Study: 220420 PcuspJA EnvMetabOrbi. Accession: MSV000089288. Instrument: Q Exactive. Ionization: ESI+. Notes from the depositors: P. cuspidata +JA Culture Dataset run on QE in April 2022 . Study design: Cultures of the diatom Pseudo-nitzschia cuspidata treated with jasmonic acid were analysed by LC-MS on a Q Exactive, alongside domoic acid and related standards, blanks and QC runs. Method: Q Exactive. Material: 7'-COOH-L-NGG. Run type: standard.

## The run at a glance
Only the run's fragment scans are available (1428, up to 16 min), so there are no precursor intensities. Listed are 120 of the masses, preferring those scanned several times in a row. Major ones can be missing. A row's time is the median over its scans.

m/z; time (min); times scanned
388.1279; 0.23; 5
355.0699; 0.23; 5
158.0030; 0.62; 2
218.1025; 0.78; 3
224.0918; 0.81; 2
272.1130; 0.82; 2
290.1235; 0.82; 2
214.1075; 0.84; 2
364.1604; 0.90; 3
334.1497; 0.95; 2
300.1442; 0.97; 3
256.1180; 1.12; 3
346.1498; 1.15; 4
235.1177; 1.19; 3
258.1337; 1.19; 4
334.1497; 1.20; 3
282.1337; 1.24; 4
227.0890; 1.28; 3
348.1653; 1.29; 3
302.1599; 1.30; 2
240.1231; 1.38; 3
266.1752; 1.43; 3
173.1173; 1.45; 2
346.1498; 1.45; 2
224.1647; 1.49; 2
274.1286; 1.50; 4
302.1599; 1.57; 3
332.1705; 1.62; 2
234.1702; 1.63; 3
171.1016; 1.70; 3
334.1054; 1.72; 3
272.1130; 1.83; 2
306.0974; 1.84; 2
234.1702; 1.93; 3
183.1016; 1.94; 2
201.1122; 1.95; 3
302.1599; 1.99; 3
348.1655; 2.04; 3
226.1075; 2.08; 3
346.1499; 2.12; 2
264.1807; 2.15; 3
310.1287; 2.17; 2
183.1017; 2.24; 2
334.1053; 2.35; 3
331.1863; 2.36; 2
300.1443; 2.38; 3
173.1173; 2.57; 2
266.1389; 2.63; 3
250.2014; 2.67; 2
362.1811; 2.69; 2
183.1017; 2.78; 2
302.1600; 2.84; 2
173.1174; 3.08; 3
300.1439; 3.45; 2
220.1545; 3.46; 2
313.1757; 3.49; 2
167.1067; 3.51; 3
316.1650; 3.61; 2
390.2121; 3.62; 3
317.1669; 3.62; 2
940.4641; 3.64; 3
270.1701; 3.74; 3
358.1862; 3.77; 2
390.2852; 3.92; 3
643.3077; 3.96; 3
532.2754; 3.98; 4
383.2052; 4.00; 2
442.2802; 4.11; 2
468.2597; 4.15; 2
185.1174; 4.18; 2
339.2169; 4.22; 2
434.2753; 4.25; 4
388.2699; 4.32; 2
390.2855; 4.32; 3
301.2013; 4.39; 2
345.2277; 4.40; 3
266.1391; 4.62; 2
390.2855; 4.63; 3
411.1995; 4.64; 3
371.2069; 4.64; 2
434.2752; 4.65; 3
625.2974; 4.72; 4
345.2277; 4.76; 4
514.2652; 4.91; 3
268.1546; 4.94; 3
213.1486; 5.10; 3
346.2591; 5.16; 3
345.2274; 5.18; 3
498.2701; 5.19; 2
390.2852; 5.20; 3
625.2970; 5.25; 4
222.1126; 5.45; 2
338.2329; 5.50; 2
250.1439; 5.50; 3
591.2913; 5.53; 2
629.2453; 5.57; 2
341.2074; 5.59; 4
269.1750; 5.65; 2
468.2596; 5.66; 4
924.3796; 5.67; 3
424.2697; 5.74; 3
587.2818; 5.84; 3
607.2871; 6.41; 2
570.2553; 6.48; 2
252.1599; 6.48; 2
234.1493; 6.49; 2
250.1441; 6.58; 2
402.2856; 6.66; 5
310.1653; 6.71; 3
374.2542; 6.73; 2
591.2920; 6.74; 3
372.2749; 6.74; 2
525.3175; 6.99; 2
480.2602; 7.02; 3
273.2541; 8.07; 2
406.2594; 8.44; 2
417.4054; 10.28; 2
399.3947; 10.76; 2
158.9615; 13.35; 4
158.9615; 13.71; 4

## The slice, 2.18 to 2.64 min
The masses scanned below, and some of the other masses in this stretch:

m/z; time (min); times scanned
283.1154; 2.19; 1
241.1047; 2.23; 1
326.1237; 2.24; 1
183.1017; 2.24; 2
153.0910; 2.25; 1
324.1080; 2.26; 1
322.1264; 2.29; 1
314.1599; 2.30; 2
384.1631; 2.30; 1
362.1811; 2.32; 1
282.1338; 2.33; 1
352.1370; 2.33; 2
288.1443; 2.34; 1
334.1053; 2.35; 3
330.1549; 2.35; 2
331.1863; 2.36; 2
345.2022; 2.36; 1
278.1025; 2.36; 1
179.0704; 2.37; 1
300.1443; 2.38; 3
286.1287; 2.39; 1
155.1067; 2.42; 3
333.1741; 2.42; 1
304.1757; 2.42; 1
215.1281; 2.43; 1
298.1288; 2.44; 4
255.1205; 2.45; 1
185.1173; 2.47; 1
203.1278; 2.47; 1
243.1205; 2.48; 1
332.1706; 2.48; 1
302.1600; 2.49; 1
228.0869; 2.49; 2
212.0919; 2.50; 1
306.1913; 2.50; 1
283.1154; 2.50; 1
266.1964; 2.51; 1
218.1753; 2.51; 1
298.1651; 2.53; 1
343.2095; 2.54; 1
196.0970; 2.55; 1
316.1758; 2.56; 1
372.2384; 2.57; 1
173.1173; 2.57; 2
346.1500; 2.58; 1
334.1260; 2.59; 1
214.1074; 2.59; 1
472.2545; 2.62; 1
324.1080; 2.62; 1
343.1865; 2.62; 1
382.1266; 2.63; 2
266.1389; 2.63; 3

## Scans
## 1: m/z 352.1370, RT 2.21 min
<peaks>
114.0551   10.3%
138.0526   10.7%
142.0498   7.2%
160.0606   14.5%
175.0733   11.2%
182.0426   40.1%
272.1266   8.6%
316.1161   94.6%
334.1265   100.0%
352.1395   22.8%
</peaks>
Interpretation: Ion formula C15H23NNaO7+; adduct and structure open. Another ion of the same compound would help confirm this. (p = 0.96).
Assigned peaks:
- 352.1395 = C15H23NNaO7+ (precursor)
- 334.1265 = C15H21NNaO6+ (loss of H2O)
- 272.1266 = C14H19NNaO3+ (loss of CH4O4)
- 182.0426 = C6H9NNaO4+ (loss of C9H14O3)
- 175.0733 = C9H12NaO2+ (loss of C6H11NO5)
- 160.0606 = C6H10NO4+ (loss of C9H13NaO3)
- 142.0498 = C6H8NO3+
- 138.0526 = C5H9NNaO2+
- 114.0551 = C5H8NO2+

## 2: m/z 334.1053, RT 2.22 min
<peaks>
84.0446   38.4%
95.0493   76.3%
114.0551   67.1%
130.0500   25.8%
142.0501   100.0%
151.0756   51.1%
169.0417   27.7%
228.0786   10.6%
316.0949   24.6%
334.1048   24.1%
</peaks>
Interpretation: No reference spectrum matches. Candidate ion formulas, none certain: C13H21NO7P+, score 0.58; C18H17NNaO4+, score 0.33. Top candidate: [M+H]+ of C13H20NO7P. Under C13H21NO7P+: peaks explained: 316.0949 C13H19NO6P+, 228.0786 C10H15NO3P+, 151.0756 C9H11O2+, 142.0501 C6H8NO3+, 130.0500 C5H8NO3+, 114.0551 C5H8NO2+, 95.0493 C6H7O+, 84.0446 C4H6NO+. Mass differences fit H2O to 316.0949.

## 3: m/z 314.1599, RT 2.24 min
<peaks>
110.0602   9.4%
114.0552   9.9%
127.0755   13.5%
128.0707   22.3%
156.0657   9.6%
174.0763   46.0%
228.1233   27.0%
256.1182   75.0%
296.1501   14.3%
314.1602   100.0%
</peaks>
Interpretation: Ion formula C15H24NO6+; adduct and structure open. (p = 0.99).
Assigned peaks:
- 314.1602 = C15H24NO6+ (precursor)
- 296.1501 = C15H22NO5+ (loss of H2O)
- 256.1182 = C12H18NO5+ (loss of C3H6O)
- 228.1233 = C11H18NO4+ (loss of C4H6O2)
- 174.0763 = C7H12NO4+ (loss of C8H12O2)
- 156.0657 = C7H10NO3+ (loss of C8H14O3)
- 128.0707 = C6H10NO2+ (loss of C9H14O4)
- 127.0755 = C7H11O2+ (loss of C8H13NO4)
- 114.0552 = C5H8NO2+
- 110.0602 = C6H8NO+

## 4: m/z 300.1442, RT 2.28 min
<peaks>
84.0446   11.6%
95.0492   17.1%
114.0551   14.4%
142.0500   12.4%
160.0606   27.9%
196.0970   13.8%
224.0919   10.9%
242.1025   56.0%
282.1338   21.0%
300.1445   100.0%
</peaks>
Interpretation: C14H22NO6+; most likely C14H21NO6 as [M+H]+. No structure assigned. (p = 0.94). Likely class: Carboxylic acids and derivatives.
Assigned peaks:
- 300.1445 = C14H22NO6+ (precursor)
- 282.1338 = C14H20NO5+ (loss of H2O)
- 242.1025 = C11H16NO5+ (loss of C3H6O)
- 224.0919 = C11H14NO4+ (loss of C3H8O2)
- 196.0970 = C10H14NO3+ (loss of C4H8O3)
- 160.0606 = C6H10NO4+ (loss of C8H12O2)
- 142.0500 = C6H8NO3+ (loss of C8H14O3)
- 114.0551 = C5H8NO2+ (loss of C9H14O4)
- 95.0492 = C6H7O+
- 84.0446 = C4H6NO+

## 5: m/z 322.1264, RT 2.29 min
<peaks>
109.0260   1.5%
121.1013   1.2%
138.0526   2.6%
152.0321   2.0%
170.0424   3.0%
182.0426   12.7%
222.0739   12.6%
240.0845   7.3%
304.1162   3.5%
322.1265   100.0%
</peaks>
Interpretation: Tentative composition C14H21NNaO6+. (p = 0.64).
Assigned peaks:
- 322.1265 = C14H21NNaO6+ (precursor)
- 304.1162 = C14H19NNaO5+ (loss of H2O)
- 240.0845 = C9H15NNaO5+ (loss of C5H6O)
- 222.0739 = C9H13NNaO4+ (loss of C5H8O2)
- 182.0426 = C6H9NNaO4+ (loss of C8H12O2)
- 170.0424 = C5H9NNaO4+ (loss of C9H12O2)
- 152.0321 = C5H7NNaO3+ (loss of C9H14O3)
- 138.0526 = C5H9NNaO2+ (loss of C9H12O4)
- 109.0260 = C4H6NaO2+

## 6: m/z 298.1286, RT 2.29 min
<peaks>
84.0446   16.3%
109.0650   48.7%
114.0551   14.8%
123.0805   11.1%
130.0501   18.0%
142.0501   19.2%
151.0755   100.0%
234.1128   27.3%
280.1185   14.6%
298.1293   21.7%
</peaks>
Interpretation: Ion formula C14H20NO6+; adduct and structure open. (p = 1.00). Likely class: Carboxylic acids and derivatives.
Assigned peaks:
- 298.1293 = C14H20NO6+ (precursor)
- 280.1185 = C14H18NO5+ (loss of H2O)
- 234.1128 = C13H16NO3+ (loss of CH2O2 + H2O)
- 151.0755 = C9H11O2+ (loss of C5H9NO4)
- 142.0501 = C6H8NO3+ (loss of C8H12O3)
- 130.0501 = C5H8NO3+ (loss of C9H12O3)
- 123.0805 = C8H11O+ (loss of C6H9NO5)
- 114.0551 = C5H8NO2+ (loss of C9H12O4)
- 109.0650 = C7H9O+ (loss of C7H11NO5)
- 84.0446 = C4H6NO+

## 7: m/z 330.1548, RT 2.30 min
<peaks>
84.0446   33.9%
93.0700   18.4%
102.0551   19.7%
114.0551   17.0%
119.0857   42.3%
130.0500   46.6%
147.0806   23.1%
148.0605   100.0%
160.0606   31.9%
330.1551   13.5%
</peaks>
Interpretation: C15H24NO7+; most likely C15H23NO7 as [M+H]+. No structure assigned. (p = 0.94). Likely class: Carboxylic acids and derivatives.
Assigned peaks:
- 330.1551 = C15H24NO7+ (precursor)
- 160.0606 = C6H10NO4+ (loss of C9H14O3)
- 148.0605 = C5H10NO4+ (loss of C10H14O3)
- 147.0806 = C10H11O+ (loss of C5H13NO6)
- 130.0500 = C5H8NO3+
- 119.0857 = C9H11+
- 114.0551 = C5H8NO2+
- 102.0551 = C4H8NO2+
- 93.0700 = C7H9+
- 84.0446 = C4H6NO+

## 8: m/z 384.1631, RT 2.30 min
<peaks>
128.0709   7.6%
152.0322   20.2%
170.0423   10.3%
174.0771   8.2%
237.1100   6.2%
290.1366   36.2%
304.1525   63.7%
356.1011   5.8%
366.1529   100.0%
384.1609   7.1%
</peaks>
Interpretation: Tentative composition C16H27NNaO8+. Another ion of the same compound would help confirm this. (p = 0.79).
Assigned peaks:
- 384.1609 = C16H27NNaO8+ (precursor)
- 366.1529 = C16H25NNaO7+ (loss of H2O)
- 304.1525 = C15H23NNaO4+ (loss of CH4O4)
- 290.1366 = C14H21NNaO4+ (loss of C2H6O4)
- 237.1100 = C11H18NaO4+ (loss of C5H9NO4)
- 174.0771 = C7H12NO4+
- 170.0423 = C5H9NNaO4+
- 152.0322 = C5H7NNaO3+
- 128.0709 = C6H10NO2+

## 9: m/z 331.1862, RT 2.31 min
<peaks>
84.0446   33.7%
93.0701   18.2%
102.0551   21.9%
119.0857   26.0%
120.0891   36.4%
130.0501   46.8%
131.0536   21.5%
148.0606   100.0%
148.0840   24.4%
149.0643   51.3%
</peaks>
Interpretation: Tentative composition C15H27N2O6+. (p = 0.53).
Assigned peaks:
- 148.0606 = C5H10NO4+ (loss of C10H17NO2)
- 130.0501 = C5H8NO3+
- 119.0857 = C9H11+
- 102.0551 = C4H8NO2+
- 93.0701 = C7H9+
- 84.0446 = C4H6NO+

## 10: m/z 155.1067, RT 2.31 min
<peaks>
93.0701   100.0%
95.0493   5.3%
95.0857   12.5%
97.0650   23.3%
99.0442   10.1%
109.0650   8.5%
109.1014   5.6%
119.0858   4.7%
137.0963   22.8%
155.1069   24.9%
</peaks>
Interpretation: C9H15O2+; most likely C9H14O2 as [M+H]+. No structure assigned. (p = 0.71).
Assigned peaks:
- 155.1069 = C9H15O2+ (precursor)
- 119.0858 = C9H11+ (loss of 2 H2O)
- 109.1014 = C8H13+ (loss of CH2O2)
- 109.0650 = C7H9O+ (loss of C2H6O)
- 99.0442 = C5H7O2+ (loss of C4H8)
- 97.0650 = C6H9O+ (loss of C3H6O)
- 95.0857 = C7H11+ (loss of C2H4O2)
- 95.0493 = C6H7O+ (loss of C3H8O)
- 93.0701 = C7H9+ (loss of C2H6O2)

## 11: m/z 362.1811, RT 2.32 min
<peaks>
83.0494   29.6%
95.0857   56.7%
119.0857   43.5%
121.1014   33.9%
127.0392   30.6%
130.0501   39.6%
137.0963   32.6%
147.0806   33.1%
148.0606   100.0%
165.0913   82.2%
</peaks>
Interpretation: Tentative composition C16H28NO8+. (p = 0.81).
Assigned peaks:
- 165.0913 = C10H13O2+ (loss of C6H15NO6)
- 147.0806 = C10H11O+
- 127.0392 = C6H7O3+
- 119.0857 = C9H11+
- 95.0857 = C7H11+
- 83.0494 = C5H7O+

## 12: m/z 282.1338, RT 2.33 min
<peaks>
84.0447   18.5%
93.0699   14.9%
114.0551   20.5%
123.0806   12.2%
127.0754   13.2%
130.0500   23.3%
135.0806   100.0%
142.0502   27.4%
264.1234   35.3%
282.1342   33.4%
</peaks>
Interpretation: Appears at about the same time as scan 4, and together they fit one molecule, C14H21NO6, as [M+H]+ there and [M+H-H2O]+ here. The ion is then C14H20NO5+.
Assigned peaks:
- 282.1342 = C14H20NO5+ (precursor)
- 264.1234 = C14H18NO4+ (loss of H2O)
- 142.0502 = C6H8NO3+ (loss of C8H12O2)
- 135.0806 = C9H11O+ (loss of C5H9NO4)
- 130.0500 = C5H8NO3+ (loss of C9H12O2)
- 127.0754 = C7H11O2+ (loss of C7H9NO3)
- 123.0806 = C8H11O+ (loss of C6H9NO4)
- 114.0551 = C5H8NO2+ (loss of C9H12O3)
- 93.0699 = C7H9+ (loss of C7H11NO5)
- 84.0447 = C4H6NO+ (loss of C10H14O4)

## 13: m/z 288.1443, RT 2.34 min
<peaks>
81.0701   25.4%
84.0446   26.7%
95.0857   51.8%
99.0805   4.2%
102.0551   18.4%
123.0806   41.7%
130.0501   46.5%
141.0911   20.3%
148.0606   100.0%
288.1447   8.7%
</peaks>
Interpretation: Ion formula C13H22NO6+; adduct and structure open. (p = 1.00). Likely class: Carboxylic acids and derivatives.
Assigned peaks:
- 288.1447 = C13H22NO6+ (precursor)
- 148.0606 = C5H10NO4+ (loss of C8H12O2)
- 141.0911 = C8H13O2+ (loss of C5H9NO4)
- 130.0501 = C5H8NO3+ (loss of C8H14O3)
- 123.0806 = C8H11O+ (loss of C5H11NO5)
- 102.0551 = C4H8NO2+ (loss of C9H14O4)
- 99.0805 = C6H11O+ (loss of C7H11NO5)
- 95.0857 = C7H11+ (loss of C6H11NO6)
- 84.0446 = C4H6NO+
- 81.0701 = C6H9+

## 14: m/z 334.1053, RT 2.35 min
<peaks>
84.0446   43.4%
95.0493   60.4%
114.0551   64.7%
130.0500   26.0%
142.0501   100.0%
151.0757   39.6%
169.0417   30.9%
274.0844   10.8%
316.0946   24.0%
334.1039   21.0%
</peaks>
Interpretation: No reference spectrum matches. Candidate ion formulas, none certain: C13H21NO7P+, score 0.56; C18H17NNaO4+, score 0.36. Top candidate: [M+H]+ of C13H20NO7P. Under C13H21NO7P+: assigned product ions: 316.0946 C13H19NO6P+, 274.0844 C11H17NO5P+, 151.0757 C9H11O2+, 142.0501 C6H8NO3+, 130.0500 C5H8NO3+, 114.0551 C5H8NO2+, 95.0493 C6H7O+, 84.0446 C4H6NO+. Mass differences fit H2O to 316.0946, C2H4O2 to 274.0844.

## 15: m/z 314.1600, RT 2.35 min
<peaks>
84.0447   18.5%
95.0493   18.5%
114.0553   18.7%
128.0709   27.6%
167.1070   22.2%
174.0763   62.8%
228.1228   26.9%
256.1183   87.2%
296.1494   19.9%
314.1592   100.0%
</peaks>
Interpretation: Ion formula C15H24NO6+; adduct and structure open. (p = 0.99).
Assigned peaks:
- 314.1592 = C15H24NO6+ (precursor)
- 296.1494 = C15H22NO5+ (loss of H2O)
- 256.1183 = C12H18NO5+ (loss of C3H6O)
- 228.1228 = C11H18NO4+ (loss of C4H6O2)
- 174.0763 = C7H12NO4+ (loss of C8H12O2)
- 167.1070 = C10H15O2+ (loss of C5H9NO4)
- 128.0709 = C6H10NO2+ (loss of C9H14O4)
- 114.0553 = C5H8NO2+
- 95.0493 = C6H7O+
- 84.0447 = C4H6NO+

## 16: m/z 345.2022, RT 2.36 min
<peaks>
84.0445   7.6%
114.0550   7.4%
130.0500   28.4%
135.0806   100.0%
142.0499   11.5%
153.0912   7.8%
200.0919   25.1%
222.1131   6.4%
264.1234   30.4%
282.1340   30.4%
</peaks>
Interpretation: Tentative composition C16H29N2O6+. (p = 0.57).
Assigned peaks:
- 282.1340 = C14H20NO5+
- 264.1234 = C14H18NO4+
- 200.0919 = C9H14NO4+ (loss of C7H15NO2)
- 153.0912 = C9H13O2+ (loss of C7H16N2O4)
- 142.0499 = C6H8NO3+
- 135.0806 = C9H11O+
- 130.0500 = C5H8NO3+
- 114.0550 = C5H8NO2+
- 84.0445 = C4H6NO+

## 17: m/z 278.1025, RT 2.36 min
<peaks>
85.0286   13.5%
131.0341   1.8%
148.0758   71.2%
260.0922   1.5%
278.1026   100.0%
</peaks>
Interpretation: C14H16NO5+; most likely C14H15NO5 as [M+H]+. No structure assigned. (p = 0.88).
Assigned peaks:
- 278.1026 = C14H16NO5+ (precursor)
- 148.0758 = C9H10NO+ (loss of C5H6O4)
- 85.0286 = C4H5O2+ (loss of C10H11NO3)

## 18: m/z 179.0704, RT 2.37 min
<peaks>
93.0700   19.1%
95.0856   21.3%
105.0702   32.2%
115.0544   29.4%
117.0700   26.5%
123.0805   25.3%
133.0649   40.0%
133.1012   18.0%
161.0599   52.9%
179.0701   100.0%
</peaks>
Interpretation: Ion formula C10H11O3+; adduct and structure open. (p = 1.00).
Assigned peaks:
- 179.0701 = C10H11O3+ (precursor)
- 161.0599 = C10H9O2+ (loss of H2O)
- 133.0649 = C9H9O+ (loss of CH2O2)
- 123.0805 = C8H11O+ (loss of C2O2)
- 117.0700 = C9H9+ (loss of CH2O3)
- 115.0544 = C9H7+ (loss of CH2O2 + H2O)
- 105.0702 = C8H9+ (loss of C2H2O3)
- 95.0856 = C7H11+ (loss of C3O3)
- 93.0700 = C7H9+ (loss of C3H2O3)

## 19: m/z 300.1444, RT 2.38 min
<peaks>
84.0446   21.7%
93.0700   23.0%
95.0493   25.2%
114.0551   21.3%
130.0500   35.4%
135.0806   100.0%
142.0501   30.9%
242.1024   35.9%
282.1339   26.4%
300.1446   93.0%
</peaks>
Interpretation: C14H22NO6+; most likely C14H21NO6 as [M+H]+. No structure assigned. (p = 0.84). Likely class: Carboxylic acids and derivatives.
Assigned peaks:
- 300.1446 = C14H22NO6+ (precursor)
- 282.1339 = C14H20NO5+ (loss of H2O)
- 242.1024 = C11H16NO5+ (loss of C3H6O)
- 142.0501 = C6H8NO3+ (loss of C8H14O3)
- 135.0806 = C9H11O+ (loss of C5H11NO5)
- 130.0500 = C5H8NO3+ (loss of C9H14O3)
- 114.0551 = C5H8NO2+ (loss of C9H14O4)
- 95.0493 = C6H7O+
- 93.0700 = C7H9+
- 84.0446 = C4H6NO+

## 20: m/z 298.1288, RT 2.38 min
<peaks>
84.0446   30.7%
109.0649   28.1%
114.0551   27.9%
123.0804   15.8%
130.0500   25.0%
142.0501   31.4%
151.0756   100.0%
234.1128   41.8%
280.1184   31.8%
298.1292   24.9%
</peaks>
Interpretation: Ion formula C14H20NO6+; adduct and structure open. (p = 1.00). Likely class: Carboxylic acids and derivatives.
Assigned peaks:
- 298.1292 = C14H20NO6+ (precursor)
- 280.1184 = C14H18NO5+ (loss of H2O)
- 234.1128 = C13H16NO3+ (loss of CH2O2 + H2O)
- 151.0756 = C9H11O2+ (loss of C5H9NO4)
- 142.0501 = C6H8NO3+ (loss of C8H12O3)
- 130.0500 = C5H8NO3+ (loss of C9H12O3)
- 123.0804 = C8H11O+ (loss of C6H9NO5)
- 114.0551 = C5H8NO2+ (loss of C9H12O4)
- 109.0649 = C7H9O+ (loss of C7H11NO5)
- 84.0446 = C4H6NO+

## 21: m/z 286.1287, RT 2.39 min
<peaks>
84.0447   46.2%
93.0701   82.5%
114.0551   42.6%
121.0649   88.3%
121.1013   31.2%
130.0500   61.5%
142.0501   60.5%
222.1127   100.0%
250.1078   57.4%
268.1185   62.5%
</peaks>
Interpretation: Ion formula C13H20NO6+; adduct and structure open. (p = 0.99).
Assigned peaks:
- 268.1185 = C13H18NO5+ (loss of H2O)
- 250.1078 = C13H16NO4+ (loss of 2 H2O)
- 222.1127 = C12H16NO3+ (loss of CH2O2 + H2O)
- 142.0501 = C6H8NO3+ (loss of C7H12O3)
- 130.0500 = C5H8NO3+ (loss of C8H12O3)
- 121.0649 = C8H9O+ (loss of C5H11NO5)
- 114.0551 = C5H8NO2+ (loss of C8H12O4)
- 93.0701 = C7H9+ (loss of C6H11NO6)
- 84.0447 = C4H6NO+

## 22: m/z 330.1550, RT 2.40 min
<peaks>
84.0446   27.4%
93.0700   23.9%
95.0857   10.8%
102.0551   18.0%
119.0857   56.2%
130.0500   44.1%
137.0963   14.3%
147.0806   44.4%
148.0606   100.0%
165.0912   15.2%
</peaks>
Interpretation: C15H24NO7+; most likely C15H23NO7 as [M+H]+. No structure assigned. (p = 0.94). Likely class: Carboxylic acids and derivatives.
Assigned peaks:
- 165.0912 = C10H13O2+ (loss of C5H11NO5)
- 148.0606 = C5H10NO4+ (loss of C10H14O3)
- 147.0806 = C10H11O+ (loss of C5H13NO6)
- 130.0500 = C5H8NO3+
- 119.0857 = C9H11+
- 102.0551 = C4H8NO2+
- 95.0857 = C7H11+
- 93.0700 = C7H9+
- 84.0446 = C4H6NO+

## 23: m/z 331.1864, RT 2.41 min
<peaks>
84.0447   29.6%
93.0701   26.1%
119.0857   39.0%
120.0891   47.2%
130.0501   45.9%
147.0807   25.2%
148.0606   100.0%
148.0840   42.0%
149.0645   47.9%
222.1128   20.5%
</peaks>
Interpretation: Tentative composition C15H27N2O6+. (p = 0.53).
Assigned peaks:
- 222.1128 = C12H16NO3+
- 148.0606 = C5H10NO4+ (loss of C10H17NO2)
- 147.0807 = C10H11O+
- 130.0501 = C5H8NO3+
- 119.0857 = C9H11+
- 93.0701 = C7H9+
- 84.0447 = C4H6NO+

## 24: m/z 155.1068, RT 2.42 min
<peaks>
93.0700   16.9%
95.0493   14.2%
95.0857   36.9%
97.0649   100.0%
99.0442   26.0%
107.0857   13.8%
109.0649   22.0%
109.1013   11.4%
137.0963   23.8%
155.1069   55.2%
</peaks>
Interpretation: C9H15O2+; most likely C9H14O2 as [M+H]+. No structure assigned. (p = 0.96).
Assigned peaks:
- 155.1069 = C9H15O2+ (precursor)
- 109.1013 = C8H13+ (loss of CH2O2)
- 109.0649 = C7H9O+ (loss of C2H6O)
- 107.0857 = C8H11+ (loss of CH4O2)
- 99.0442 = C5H7O2+ (loss of C4H8)
- 97.0649 = C6H9O+ (loss of C3H6O)
- 95.0857 = C7H11+ (loss of C2H4O2)
- 95.0493 = C6H7O+ (loss of C3H8O)
- 93.0700 = C7H9+ (loss of C2H6O2)
Chance of each structure for C9H14O2 [M+H]+:
- 4-Oxo-2-nonenal, CCCCCC(=O)C=CC=O: 0.09
- 3Z-Nonen-2,5-dione, CCCCC(=O)C=CC(C)=O: 0.06
- 5-pentyl-3H-furan-2-one, CCCCCC1=CCC(=O)O1: 0.05
- (5-butylfuran-2-yl)methanol, CCCCc1ccc(CO)o1: 0.03
- none of these: 0.77

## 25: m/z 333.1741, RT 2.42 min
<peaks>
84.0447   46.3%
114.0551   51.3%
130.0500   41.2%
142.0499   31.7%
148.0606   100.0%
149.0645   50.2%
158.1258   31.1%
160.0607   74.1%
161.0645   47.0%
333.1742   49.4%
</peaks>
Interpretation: C15H26NO7+; most likely C15H25NO7 as [M+H]+. No structure assigned. What was isolated is the M+1 isotope of that ion. (p = 0.79)

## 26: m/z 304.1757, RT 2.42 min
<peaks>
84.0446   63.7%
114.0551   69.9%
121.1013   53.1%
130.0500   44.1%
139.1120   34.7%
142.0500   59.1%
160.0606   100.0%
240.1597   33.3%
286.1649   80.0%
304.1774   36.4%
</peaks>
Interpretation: C14H26NO6+; most likely C14H25NO6 as [M+H]+. No structure assigned. (p = 0.97). Likely class: Carboxylic acids and derivatives.
Assigned peaks:
- 304.1774 = C14H26NO6+ (precursor)
- 286.1649 = C14H24NO5+ (loss of H2O)
- 240.1597 = C13H22NO3+ (loss of CH2O2 + H2O)
- 160.0606 = C6H10NO4+ (loss of C8H16O2)
- 142.0500 = C6H8NO3+ (loss of C8H18O3)
- 139.1120 = C9H15O+ (loss of C5H11NO5)
- 130.0500 = C5H8NO3+ (loss of C9H18O3)
- 114.0551 = C5H8NO2+ (loss of C9H18O4)
- 84.0446 = C4H6NO+

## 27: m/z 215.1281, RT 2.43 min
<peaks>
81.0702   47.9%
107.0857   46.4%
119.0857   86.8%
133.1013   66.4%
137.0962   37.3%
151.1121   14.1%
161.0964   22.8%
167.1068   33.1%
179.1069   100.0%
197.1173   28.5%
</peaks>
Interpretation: C11H19O4+; most likely C11H18O4 as [M+H]+. No structure assigned. (p = 0.83).
Assigned peaks:
- 197.1173 = C11H17O3+ (loss of H2O)
- 179.1069 = C11H15O2+ (loss of 2 H2O)
- 167.1068 = C10H15O2+ (loss of CH4O2)
- 161.0964 = C11H13O+ (loss of 3 H2O)
- 151.1121 = C10H15O+ (loss of CH2O2 + H2O)
- 133.1013 = C10H13+
- 119.0857 = C9H11+
- 107.0857 = C8H11+ (loss of C3H8O4)
- 81.0702 = C6H9+ (loss of C5H10O4)

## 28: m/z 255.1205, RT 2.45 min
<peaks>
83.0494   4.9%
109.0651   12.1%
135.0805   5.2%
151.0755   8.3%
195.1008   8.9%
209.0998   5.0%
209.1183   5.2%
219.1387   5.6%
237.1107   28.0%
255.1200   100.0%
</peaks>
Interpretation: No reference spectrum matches. Formula: undetermined. Mass differences fit H2O to 237.1107. Fragments with one fitting formula: 83.0494 C5H7O+.

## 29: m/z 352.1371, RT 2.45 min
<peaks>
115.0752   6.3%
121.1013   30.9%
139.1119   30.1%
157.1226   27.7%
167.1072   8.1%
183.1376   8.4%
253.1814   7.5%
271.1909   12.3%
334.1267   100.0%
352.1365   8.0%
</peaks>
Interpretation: C15H23NNaO7+; most likely C15H23NO7 as [M+Na]+. No structure assigned. (p = 0.87). Likely class: Carboxylic acids and derivatives. Another ion of the same compound would help confirm this.
Assigned peaks:
- 352.1365 = C15H23NNaO7+ (precursor)
- 334.1267 = C15H21NNaO6+ (loss of H2O)
- 183.1376 = C11H19O2+ (loss of C4H4NNaO5)
- 167.1072 = C10H15O2+ (loss of C5H8NNaO5)
- 157.1226 = C9H17O2+ (loss of C6H6NNaO5)
- 139.1119 = C9H15O+
- 115.0752 = C6H11O2+

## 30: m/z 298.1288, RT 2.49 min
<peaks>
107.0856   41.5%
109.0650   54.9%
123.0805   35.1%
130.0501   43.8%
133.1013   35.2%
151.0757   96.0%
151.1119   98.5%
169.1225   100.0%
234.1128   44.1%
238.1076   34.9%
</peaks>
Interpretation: Ion formula C14H20NO6+; adduct and structure open. (p = 1.00). Likely class: Carboxylic acids and derivatives.
Assigned peaks:
- 238.1076 = C12H16NO4+ (loss of C2H4O2)
- 234.1128 = C13H16NO3+ (loss of CH2O2 + H2O)
- 169.1225 = C10H17O2+ (loss of C4H3NO4)
- 151.1119 = C10H15O+ (loss of C4H5NO5)
- 151.0757 = C9H11O2+ (loss of C5H9NO4)
- 133.1013 = C10H13+ (loss of C4H7NO6)
- 130.0501 = C5H8NO3+ (loss of C9H12O3)
- 123.0805 = C8H11O+ (loss of C6H9NO5)
- 109.0650 = C7H9O+ (loss of C7H11NO5)
- 107.0856 = C8H11+ (loss of C6H9NO6)

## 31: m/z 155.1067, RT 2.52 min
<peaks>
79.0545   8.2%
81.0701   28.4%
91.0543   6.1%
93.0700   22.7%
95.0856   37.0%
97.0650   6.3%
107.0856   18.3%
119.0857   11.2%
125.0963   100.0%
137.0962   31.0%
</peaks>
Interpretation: Ion formula C9H15O2+; adduct and structure open. (p = 1.00).
Assigned peaks:
- 125.0963 = C8H13O+ (loss of CH2O)
- 119.0857 = C9H11+ (loss of 2 H2O)
- 107.0856 = C8H11+ (loss of CH4O2)
- 97.0650 = C6H9O+ (loss of C3H6O)
- 95.0856 = C7H11+ (loss of C2H4O2)
- 93.0700 = C7H9+ (loss of C2H6O2)
- 91.0543 = C7H7+
- 81.0701 = C6H9+ (loss of C3H6O2)
- 79.0545 = C6H7+ (loss of C3H8O2)

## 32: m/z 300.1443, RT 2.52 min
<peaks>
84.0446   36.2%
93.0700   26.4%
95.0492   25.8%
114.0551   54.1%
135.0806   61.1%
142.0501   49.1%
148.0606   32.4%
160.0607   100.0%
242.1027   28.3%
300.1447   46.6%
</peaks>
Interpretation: C14H22NO6+; most likely C14H21NO6 as [M+H]+. No structure assigned. (p = 0.93). Likely class: Carboxylic acids and derivatives.
Assigned peaks:
- 300.1447 = C14H22NO6+ (precursor)
- 242.1027 = C11H16NO5+ (loss of C3H6O)
- 160.0607 = C6H10NO4+ (loss of C8H12O2)
- 148.0606 = C5H10NO4+ (loss of C9H12O2)
- 142.0501 = C6H8NO3+ (loss of C8H14O3)
- 135.0806 = C9H11O+ (loss of C5H11NO5)
- 114.0551 = C5H8NO2+ (loss of C9H14O4)
- 95.0492 = C6H7O+
- 93.0700 = C7H9+
- 84.0446 = C4H6NO+

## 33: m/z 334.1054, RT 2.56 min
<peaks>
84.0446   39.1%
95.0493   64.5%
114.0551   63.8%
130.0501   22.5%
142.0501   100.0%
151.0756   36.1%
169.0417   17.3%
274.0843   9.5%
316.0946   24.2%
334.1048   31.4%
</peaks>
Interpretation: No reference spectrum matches. Candidate ion formulas, none certain: C13H21NO7P+, score 0.59; C18H17NNaO4+, score 0.28. Top candidate: [M+H]+ of C13H20NO7P. Under C13H21NO7P+: peaks explained: 316.0946 C13H19NO6P+, 274.0843 C11H17NO5P+, 151.0756 C9H11O2+, 142.0501 C6H8NO3+, 130.0501 C5H8NO3+, 114.0551 C5H8NO2+, 95.0493 C6H7O+, 84.0446 C4H6NO+. Mass differences fit H2O to 316.0946.

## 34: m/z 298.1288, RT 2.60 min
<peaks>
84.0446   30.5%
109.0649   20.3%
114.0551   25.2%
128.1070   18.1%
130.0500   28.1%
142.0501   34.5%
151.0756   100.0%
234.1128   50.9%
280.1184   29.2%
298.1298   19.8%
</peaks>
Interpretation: Ion formula C14H20NO6+; adduct and structure open. (p = 1.00).
Assigned peaks:
- 298.1298 = C14H20NO6+ (precursor)
- 280.1184 = C14H18NO5+ (loss of H2O)
- 234.1128 = C13H16NO3+ (loss of CH2O2 + H2O)
- 151.0756 = C9H11O2+ (loss of C5H9NO4)
- 142.0501 = C6H8NO3+ (loss of C8H12O3)
- 130.0500 = C5H8NO3+ (loss of C9H12O3)
- 128.1070 = C7H14NO+ (loss of C7H6O5)
- 114.0551 = C5H8NO2+ (loss of C9H12O4)
- 109.0649 = C7H9O+ (loss of C7H11NO5)
- 84.0446 = C4H6NO+

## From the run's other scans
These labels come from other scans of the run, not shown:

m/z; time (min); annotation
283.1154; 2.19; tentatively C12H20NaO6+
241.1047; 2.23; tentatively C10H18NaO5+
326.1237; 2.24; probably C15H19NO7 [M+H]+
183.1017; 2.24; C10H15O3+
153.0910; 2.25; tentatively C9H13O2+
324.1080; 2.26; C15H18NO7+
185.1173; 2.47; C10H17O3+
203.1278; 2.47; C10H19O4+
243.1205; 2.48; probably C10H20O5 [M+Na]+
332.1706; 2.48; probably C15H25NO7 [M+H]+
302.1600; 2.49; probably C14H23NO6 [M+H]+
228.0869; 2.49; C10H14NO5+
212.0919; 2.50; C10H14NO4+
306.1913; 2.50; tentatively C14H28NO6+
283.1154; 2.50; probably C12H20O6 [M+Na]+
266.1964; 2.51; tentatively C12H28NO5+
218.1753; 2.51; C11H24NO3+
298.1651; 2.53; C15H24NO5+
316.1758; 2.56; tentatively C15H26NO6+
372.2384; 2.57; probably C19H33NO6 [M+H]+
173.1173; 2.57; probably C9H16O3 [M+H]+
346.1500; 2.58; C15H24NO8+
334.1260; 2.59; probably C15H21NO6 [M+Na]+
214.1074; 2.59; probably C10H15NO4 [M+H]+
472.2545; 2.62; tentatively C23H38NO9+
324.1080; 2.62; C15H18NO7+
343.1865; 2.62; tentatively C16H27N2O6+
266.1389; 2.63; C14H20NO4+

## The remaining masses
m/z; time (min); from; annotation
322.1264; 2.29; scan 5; tentatively C14H21NNaO6+
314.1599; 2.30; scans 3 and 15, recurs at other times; C15H24NO6+ (perhaps background, or a peak's tail)
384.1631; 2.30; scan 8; tentatively C16H27NNaO8+
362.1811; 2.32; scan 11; tentatively C16H28NO8+
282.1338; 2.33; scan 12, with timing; probably [M+H-H2O]+ of the molecule that gives 300.1443 (C14H21NO6)
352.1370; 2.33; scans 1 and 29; probably C15H23NO7 [M+Na]+
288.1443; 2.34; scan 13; C13H22NO6+
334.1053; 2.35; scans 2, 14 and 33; unlabelled
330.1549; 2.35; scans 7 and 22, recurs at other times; probably C15H23NO7 [M+H]+ (perhaps background, or a peak's tail)
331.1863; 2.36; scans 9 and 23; tentatively C15H27N2O6+
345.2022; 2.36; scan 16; tentatively C16H29N2O6+
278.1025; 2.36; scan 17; probably C14H15NO5 [M+H]+
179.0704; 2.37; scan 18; C10H11O3+
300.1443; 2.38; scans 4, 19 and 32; probably C14H21NO6 [M+H]+
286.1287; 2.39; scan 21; C13H20NO6+
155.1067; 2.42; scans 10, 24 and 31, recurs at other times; probably C9H14O2 [M+H]+ (perhaps background, or a peak's tail)
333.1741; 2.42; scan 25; perhaps an isotope peak of C15H26NO7+
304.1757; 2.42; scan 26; probably C14H25NO6 [M+H]+
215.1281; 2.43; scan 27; probably C11H18O4 [M+H]+
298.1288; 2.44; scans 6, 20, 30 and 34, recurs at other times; C14H20NO6+ (perhaps background, or a peak's tail)
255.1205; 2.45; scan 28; unlabelled
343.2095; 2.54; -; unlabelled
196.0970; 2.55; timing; probably [M+H-H2O]+ of the molecule that gives 214.1074 (C10H15NO4)
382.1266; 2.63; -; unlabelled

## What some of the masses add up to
- At 2.38 min, 2 masses probably come from one molecule, C14H21NO6: 300.1443 [M+H]+ and 282.1338 [M+H-H2O]+.
- At 2.59 min, 2 masses probably come from one molecule, C10H15NO4: 214.1074 [M+H]+ and 196.0970 [M+H-H2O]+.